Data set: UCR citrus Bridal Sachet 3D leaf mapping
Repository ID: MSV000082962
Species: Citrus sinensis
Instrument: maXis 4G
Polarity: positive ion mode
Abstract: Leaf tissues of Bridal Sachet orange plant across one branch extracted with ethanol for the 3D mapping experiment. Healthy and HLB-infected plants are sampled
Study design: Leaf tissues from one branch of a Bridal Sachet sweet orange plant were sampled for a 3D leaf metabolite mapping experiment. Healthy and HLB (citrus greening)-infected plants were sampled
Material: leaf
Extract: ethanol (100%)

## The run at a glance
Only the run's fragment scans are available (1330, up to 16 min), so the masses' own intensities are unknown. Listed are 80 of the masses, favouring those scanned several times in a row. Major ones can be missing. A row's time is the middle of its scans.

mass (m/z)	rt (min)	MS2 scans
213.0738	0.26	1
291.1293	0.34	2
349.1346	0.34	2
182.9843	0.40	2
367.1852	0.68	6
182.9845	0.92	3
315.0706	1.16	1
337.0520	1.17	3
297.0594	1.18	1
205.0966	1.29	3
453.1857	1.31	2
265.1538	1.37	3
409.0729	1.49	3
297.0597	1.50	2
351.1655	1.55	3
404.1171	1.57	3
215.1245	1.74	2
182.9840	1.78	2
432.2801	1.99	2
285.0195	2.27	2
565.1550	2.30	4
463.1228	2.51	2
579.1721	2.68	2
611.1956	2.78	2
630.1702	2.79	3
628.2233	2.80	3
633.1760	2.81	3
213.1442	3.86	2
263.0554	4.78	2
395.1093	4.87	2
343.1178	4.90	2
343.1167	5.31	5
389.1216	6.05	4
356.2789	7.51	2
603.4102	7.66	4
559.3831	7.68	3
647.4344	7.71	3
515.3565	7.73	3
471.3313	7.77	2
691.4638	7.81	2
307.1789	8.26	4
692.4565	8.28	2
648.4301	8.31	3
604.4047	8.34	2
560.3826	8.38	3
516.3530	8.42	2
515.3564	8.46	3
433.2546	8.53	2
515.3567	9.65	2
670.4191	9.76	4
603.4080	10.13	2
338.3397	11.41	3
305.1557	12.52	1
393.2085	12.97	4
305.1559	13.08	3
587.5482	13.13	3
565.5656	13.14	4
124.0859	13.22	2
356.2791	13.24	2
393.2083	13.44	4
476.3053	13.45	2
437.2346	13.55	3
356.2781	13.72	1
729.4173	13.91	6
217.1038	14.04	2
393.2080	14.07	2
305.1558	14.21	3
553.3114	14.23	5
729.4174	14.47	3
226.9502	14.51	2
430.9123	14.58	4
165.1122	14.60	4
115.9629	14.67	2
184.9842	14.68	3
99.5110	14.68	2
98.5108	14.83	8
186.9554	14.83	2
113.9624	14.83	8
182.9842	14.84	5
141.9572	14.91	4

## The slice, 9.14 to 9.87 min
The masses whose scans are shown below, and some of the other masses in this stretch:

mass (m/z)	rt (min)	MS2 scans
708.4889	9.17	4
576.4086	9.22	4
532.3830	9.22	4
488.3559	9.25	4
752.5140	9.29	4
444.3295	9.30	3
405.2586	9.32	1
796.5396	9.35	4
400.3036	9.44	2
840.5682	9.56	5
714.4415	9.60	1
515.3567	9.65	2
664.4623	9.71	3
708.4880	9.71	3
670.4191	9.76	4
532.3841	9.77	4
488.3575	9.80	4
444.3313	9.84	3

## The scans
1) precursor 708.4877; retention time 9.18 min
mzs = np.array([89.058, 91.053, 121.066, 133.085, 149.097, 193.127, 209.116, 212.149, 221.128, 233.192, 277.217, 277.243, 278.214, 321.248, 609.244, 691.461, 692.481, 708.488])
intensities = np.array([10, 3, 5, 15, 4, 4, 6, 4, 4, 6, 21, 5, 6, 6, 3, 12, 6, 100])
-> Ion formula probably C36H70NO12+.
Ranked candidates for C36H66O12 [M+NH4]+:
  8% CCCCCCCCc1ccc(OCCOCCOCCOCCOCCOCCOCCOCCOCCOCCOCCO)cc1
  4% Octoxynol-11, CC(C)(C)CC(C)(C)c1ccc(OCCOCCOCCOCCOCCOCCOCCOCCOCCOCCOCCO)cc1
  88% none of these
Peaks:
  708.488 C36H70NO12+ precursor
  691.461 C36H67O12+ (loss of NH3)
  277.217 C18H29O2+
  209.116 C12H17O3+
  149.097 C10H13O+
  133.085 C6H13O3+
  121.066 C8H9O+
  91.053 C7H7+
  89.058 C4H9O2+

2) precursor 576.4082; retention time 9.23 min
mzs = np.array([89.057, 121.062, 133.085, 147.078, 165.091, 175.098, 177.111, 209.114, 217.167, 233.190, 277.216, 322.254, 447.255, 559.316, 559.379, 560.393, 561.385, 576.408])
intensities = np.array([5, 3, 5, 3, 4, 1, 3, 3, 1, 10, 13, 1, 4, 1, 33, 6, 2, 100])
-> Likely Anapoe-X-114, CC(C)(C)CC(C)(C)c1ccc(OCCOCCOCCOCCOCCOCCOCCOCCO)cc1 (C30H54O9, [M+NH4]+). Likely class: Benzene and substituted derivatives.
Ranked candidates for C30H54O9 [M+NH4]+:
  73% Anapoe-X-114, CC(C)(C)CC(C)(C)c1ccc(OCCOCCOCCOCCOCCOCCOCCOCCO)cc1
  4% CCCCCCCCc1ccc(OCCOCCOCCOCCOCCOCCOCCOCCO)cc1
  23% none of these
Peaks:
  576.408 C30H58NO9+ precursor
  559.379 C30H55O9+ (loss of NH3)
  447.255 C22H39O9+ (piece *c1ccc(OCCOCCOCCOCCOCCOCCOCCOCCO)cc1)
  277.216 C18H29O2+ (piece *CCOCCOc1ccc(C(C)(C)CC(C)(C)C)cc1)
  133.085 C6H13O3+ (piece *CCOCCOCCO)

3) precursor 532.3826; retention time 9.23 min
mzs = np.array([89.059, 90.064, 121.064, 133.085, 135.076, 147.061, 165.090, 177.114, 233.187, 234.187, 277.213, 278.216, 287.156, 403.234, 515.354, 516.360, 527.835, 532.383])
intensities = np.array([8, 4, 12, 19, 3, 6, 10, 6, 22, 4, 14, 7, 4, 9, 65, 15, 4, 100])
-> Likely CC(C)(C)CC(C)(C)c1ccc(OCCOCCOCCOCCOCCOCCOCCO)cc1 (C28H50O8, [M+NH4]+). Likely class: Benzene and substituted derivatives.
Ranked candidates for C28H50O8 [M+NH4]+:
  74% CC(C)(C)CC(C)(C)c1ccc(OCCOCCOCCOCCOCCOCCOCCO)cc1
  4% CCCCCC(C)(C)c1ccc(OCCOCCOCCOCCOCCOCCOCCO)cc1
  22% none of these
Peaks:
  532.383 C28H54NO8+ precursor
  515.354 C28H51O8+ (loss of NH3)
  403.234 C20H35O8+ (piece *c1ccc(OCCOCCOCCOCCOCCOCCOCCO)cc1)
  277.213 C18H29O2+ (piece *CCOCCOc1ccc(C(C)(C)CC(C)(C)C)cc1)
  121.064 C8H9O+

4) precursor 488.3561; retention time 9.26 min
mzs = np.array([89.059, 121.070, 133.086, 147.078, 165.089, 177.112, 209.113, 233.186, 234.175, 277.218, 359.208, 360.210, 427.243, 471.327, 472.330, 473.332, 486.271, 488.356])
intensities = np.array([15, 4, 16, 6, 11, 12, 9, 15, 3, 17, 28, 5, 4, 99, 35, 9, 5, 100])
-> Likely CC(C)(C)CC(C)(C)c1ccc(OCCOCCOCCOCCOCCOCCO)cc1 (C26H46O7, [M+NH4]+). Likely class: Benzene and substituted derivatives. This scan alone may not settle the call.
Ranked candidates for C26H46O7 [M+NH4]+:
  73% CC(C)(C)CC(C)(C)c1ccc(OCCOCCOCCOCCOCCOCCO)cc1
  27% none of these
Peaks:
  488.356 C26H50NO7+ precursor
  471.327 C26H47O7+ (loss of NH3)
  359.208 C18H31O7+ (piece *c1ccc(OCCOCCOCCOCCOCCOCCO)cc1)

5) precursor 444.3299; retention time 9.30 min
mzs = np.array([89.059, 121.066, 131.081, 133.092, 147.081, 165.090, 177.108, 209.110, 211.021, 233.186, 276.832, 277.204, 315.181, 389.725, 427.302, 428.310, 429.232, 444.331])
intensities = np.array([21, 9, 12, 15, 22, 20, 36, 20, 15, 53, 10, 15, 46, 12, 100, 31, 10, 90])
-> Likely CC(C)(C)CC(C)(C)c1ccc(OCCOCCOCCOCCOCCO)cc1 (C24H42O6, [M+NH4]+). Likely class: Benzene and substituted derivatives. This scan alone may not settle the call.
Ranked candidates for C24H42O6 [M+NH4]+:
  72% CC(C)(C)CC(C)(C)c1ccc(OCCOCCOCCOCCOCCO)cc1
  28% none of these
Peaks:
  444.331 C24H46NO6+ precursor
  427.302 C24H43O6+ (loss of NH3)
  315.181 C16H27O6+ (piece *c1ccc(OCCOCCOCCOCCOCCO)cc1)
  147.081 C10H11O+
  121.066 C8H9O+

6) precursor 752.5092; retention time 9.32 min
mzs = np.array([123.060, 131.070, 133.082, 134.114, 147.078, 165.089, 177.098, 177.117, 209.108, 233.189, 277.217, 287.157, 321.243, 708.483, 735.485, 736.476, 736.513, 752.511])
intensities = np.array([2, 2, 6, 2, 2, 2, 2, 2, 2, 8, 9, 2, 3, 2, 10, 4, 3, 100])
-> Ion formula probably C38H74NO13+. This scan alone may not settle the call.
Peaks:
  752.511 C38H74NO13+ precursor
  736.476 C37H70NO13+ (loss of CH4)
  735.485 C38H71O13+ (loss of NH3)
  708.483 C36H70NO12+ (loss of C2H4O)
  321.243 C20H33O3+
  277.217 C18H29O2+
  131.070 C6H11O3+

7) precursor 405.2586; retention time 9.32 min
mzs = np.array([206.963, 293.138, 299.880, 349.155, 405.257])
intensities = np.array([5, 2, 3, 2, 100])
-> Ion formula C22H38NaO5+; adduct and structure open. This ion alone may not settle the call.

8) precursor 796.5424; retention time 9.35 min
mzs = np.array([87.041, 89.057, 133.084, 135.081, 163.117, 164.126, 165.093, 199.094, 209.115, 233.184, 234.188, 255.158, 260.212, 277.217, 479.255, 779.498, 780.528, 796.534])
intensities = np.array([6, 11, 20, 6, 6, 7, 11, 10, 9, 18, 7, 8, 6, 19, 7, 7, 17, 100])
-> Ion formula probably C40H78NO14+. This scan alone may not settle the call.

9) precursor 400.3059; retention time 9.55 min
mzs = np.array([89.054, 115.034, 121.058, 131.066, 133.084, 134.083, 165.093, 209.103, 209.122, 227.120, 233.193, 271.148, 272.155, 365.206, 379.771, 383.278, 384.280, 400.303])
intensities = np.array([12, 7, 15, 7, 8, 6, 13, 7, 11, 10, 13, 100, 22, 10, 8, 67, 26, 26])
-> Ion formula C22H42NO5+; adduct and structure open. This scan alone may not settle the call. Some main peaks are unassigned, so the spectrum may be mixed.

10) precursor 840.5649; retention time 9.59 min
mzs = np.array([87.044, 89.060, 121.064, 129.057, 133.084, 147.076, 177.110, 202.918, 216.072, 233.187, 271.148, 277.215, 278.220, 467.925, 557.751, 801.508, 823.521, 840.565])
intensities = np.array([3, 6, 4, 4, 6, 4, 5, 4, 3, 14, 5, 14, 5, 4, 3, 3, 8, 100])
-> Ion formula probably C42H82NO15+. This scan alone may not settle the call.

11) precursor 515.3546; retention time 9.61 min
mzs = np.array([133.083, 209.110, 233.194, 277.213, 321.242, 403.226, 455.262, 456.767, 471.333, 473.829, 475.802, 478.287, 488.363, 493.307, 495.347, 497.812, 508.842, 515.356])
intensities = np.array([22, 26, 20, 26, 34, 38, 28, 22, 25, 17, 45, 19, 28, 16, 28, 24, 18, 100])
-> Ion formula probably C28H51O8+. This scan alone may not settle the call. Some main peaks are unassigned, so the spectrum may be mixed.

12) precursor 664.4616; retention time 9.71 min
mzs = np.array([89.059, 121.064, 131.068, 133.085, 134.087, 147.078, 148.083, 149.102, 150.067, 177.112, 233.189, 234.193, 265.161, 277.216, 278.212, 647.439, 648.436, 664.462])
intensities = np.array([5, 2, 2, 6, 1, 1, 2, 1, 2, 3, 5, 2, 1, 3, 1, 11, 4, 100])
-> Ion formula probably C34H66NO11+.
Ranked candidates for C34H62O11 [M+NH4]+:
  20% CC(C)(C)c1ccc(OCCOCCOCCOCCOCCOCCOCCOCCOCCOCCO)c(C(C)(C)C)c1
  7% CCCCCCCCc1ccc(OCCOCCOCCOCCOCCOCCOCCOCCOCCOCCO)cc1
  3% CC(C)CCCCCc1ccc(OCCOCCOCCOCCOCCOCCOCCOCCOCCOCCO)cc1
  70% none of these
Peaks:
  664.462 C34H66NO11+ precursor
  647.439 C34H63O11+ (loss of NH3)
  278.212 C17H28NO2+
  277.216 C18H29O2+
  265.161 C12H25O6+
  133.085 C6H13O3+
  131.068 C6H11O3+
  121.064 C8H9O+
  89.059 C4H9O2+

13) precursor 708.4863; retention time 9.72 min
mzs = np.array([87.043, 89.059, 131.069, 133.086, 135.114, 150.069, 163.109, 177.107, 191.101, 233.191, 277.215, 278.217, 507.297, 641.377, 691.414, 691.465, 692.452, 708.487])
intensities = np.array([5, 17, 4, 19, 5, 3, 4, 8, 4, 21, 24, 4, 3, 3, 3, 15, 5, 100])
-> Ion formula probably C36H70NO12+.
Ranked candidates for C36H66O12 [M+NH4]+:
  10% Octoxynol-11, CC(C)(C)CC(C)(C)c1ccc(OCCOCCOCCOCCOCCOCCOCCOCCOCCOCCOCCO)cc1
  5% CCCCCCCCc1ccc(OCCOCCOCCOCCOCCOCCOCCOCCOCCOCCOCCO)cc1
  85% none of these
Peaks:
  708.487 C36H70NO12+ precursor
  692.452 C35H66NO12+ (loss of CH4)
  691.465 C36H67O12+ (loss of NH3)
  277.215 C18H29O2+
  133.086 C6H13O3+
  131.069 C6H11O3+
  89.059 C4H9O2+
  87.043 C4H7O2+

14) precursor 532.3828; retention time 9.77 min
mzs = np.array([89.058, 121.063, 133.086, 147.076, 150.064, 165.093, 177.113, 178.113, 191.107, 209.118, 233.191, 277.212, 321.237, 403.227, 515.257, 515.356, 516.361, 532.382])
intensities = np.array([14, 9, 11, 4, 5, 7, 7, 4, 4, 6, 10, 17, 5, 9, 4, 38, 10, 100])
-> Likely CC(C)(C)CC(C)(C)c1ccc(OCCOCCOCCOCCOCCOCCOCCO)cc1 (C28H50O8, [M+NH4]+). Likely class: Benzene and substituted derivatives.
Ranked candidates for C28H50O8 [M+NH4]+:
  73% CC(C)(C)CC(C)(C)c1ccc(OCCOCCOCCOCCOCCOCCOCCO)cc1
  4% CCCCCC(C)(C)c1ccc(OCCOCCOCCOCCOCCOCCOCCO)cc1
  23% none of these
Peaks:
  532.382 C28H54NO8+ precursor
  515.356 C28H51O8+ (loss of NH3)
  209.118 C12H17O3+
  191.107 C12H15O2+
  121.063 C8H9O+

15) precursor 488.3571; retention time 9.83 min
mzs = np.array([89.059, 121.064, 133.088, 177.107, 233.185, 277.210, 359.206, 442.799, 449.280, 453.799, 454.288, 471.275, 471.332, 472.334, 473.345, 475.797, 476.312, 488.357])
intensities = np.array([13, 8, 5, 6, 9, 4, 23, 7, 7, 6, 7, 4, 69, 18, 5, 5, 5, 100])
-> C26H50NO7+; most likely C26H46O7 as [M+NH4]+. No structure assigned. Likely class: Benzene and substituted derivatives. This scan alone may not settle the call.
Ranked candidates for C26H46O7 [M+NH4]+:
  47% CC(C)(C)CC(C)(C)c1ccc(OCCOCCOCCOCCOCCOCCO)cc1
  53% none of these
Peaks:
  488.357 C26H50NO7+ precursor
  471.332 C26H47O7+ (loss of NH3)
  359.206 C18H31O7+
  121.064 C8H9O+

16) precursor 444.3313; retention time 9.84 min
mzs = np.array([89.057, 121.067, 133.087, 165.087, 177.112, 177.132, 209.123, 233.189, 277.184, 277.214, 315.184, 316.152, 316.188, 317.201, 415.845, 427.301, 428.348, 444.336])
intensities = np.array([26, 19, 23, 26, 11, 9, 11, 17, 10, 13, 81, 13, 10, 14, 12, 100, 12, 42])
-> Ion formula probably C24H46NO6+. Some main peaks are unassigned, so the spectrum may be mixed.

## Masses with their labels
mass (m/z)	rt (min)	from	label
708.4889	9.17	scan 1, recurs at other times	tentatively C36H70NO12+ (perhaps background, or a peak's tail)
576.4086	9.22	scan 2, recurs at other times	likely Anapoe-X-114, C30H54O9 [M+NH4]+, usually a lab contaminant (perhaps background, or a peak's tail)
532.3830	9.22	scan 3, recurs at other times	likely CC(C)(C)CC(C)(C)c1ccc(OCCOCCOCCOCCOCCOCCOCCO)cc1, C28H50O8 [M+NH4]+, usually a lab contaminant (perhaps background, or a peak's tail)
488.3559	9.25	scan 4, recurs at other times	likely CC(C)(C)CC(C)(C)c1ccc(OCCOCCOCCOCCOCCOCCO)cc1, C26H46O7 [M+NH4]+, usually a lab contaminant (perhaps background, or a peak's tail)
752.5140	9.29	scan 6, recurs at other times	tentatively C38H74NO13+ (perhaps background, or a peak's tail)
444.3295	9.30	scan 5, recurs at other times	likely CC(C)(C)CC(C)(C)c1ccc(OCCOCCOCCOCCOCCO)cc1, C24H42O6 [M+NH4]+, usually a lab contaminant (perhaps background, or a peak's tail)
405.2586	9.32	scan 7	probably C22H38NaO5+
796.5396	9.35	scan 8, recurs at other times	tentatively C40H78NO14+ (perhaps background, or a peak's tail)
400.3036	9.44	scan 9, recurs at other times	probably C22H42NO5+ (the spectrum may be mixed) (perhaps background, or a peak's tail)
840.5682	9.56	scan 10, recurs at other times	tentatively C42H82NO15+ (perhaps background, or a peak's tail)
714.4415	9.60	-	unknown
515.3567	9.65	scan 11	tentatively C28H51O8+ (the spectrum may be mixed)
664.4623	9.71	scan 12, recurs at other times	tentatively C34H66NO11+ (perhaps background, or a peak's tail)
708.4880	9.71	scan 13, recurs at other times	tentatively C36H70NO12+ (perhaps background, or a peak's tail)
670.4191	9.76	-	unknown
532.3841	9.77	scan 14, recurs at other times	likely CC(C)(C)CC(C)(C)c1ccc(OCCOCCOCCOCCOCCOCCOCCO)cc1, C28H50O8 [M+NH4]+, usually a lab contaminant (perhaps background, or a peak's tail)
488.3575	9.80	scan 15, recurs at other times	probably C26H46O7 [M+NH4]+ (perhaps background, or a peak's tail)
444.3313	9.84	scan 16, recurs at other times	tentatively C24H46NO6+ (the spectrum may be mixed) (perhaps background, or a peak's tail)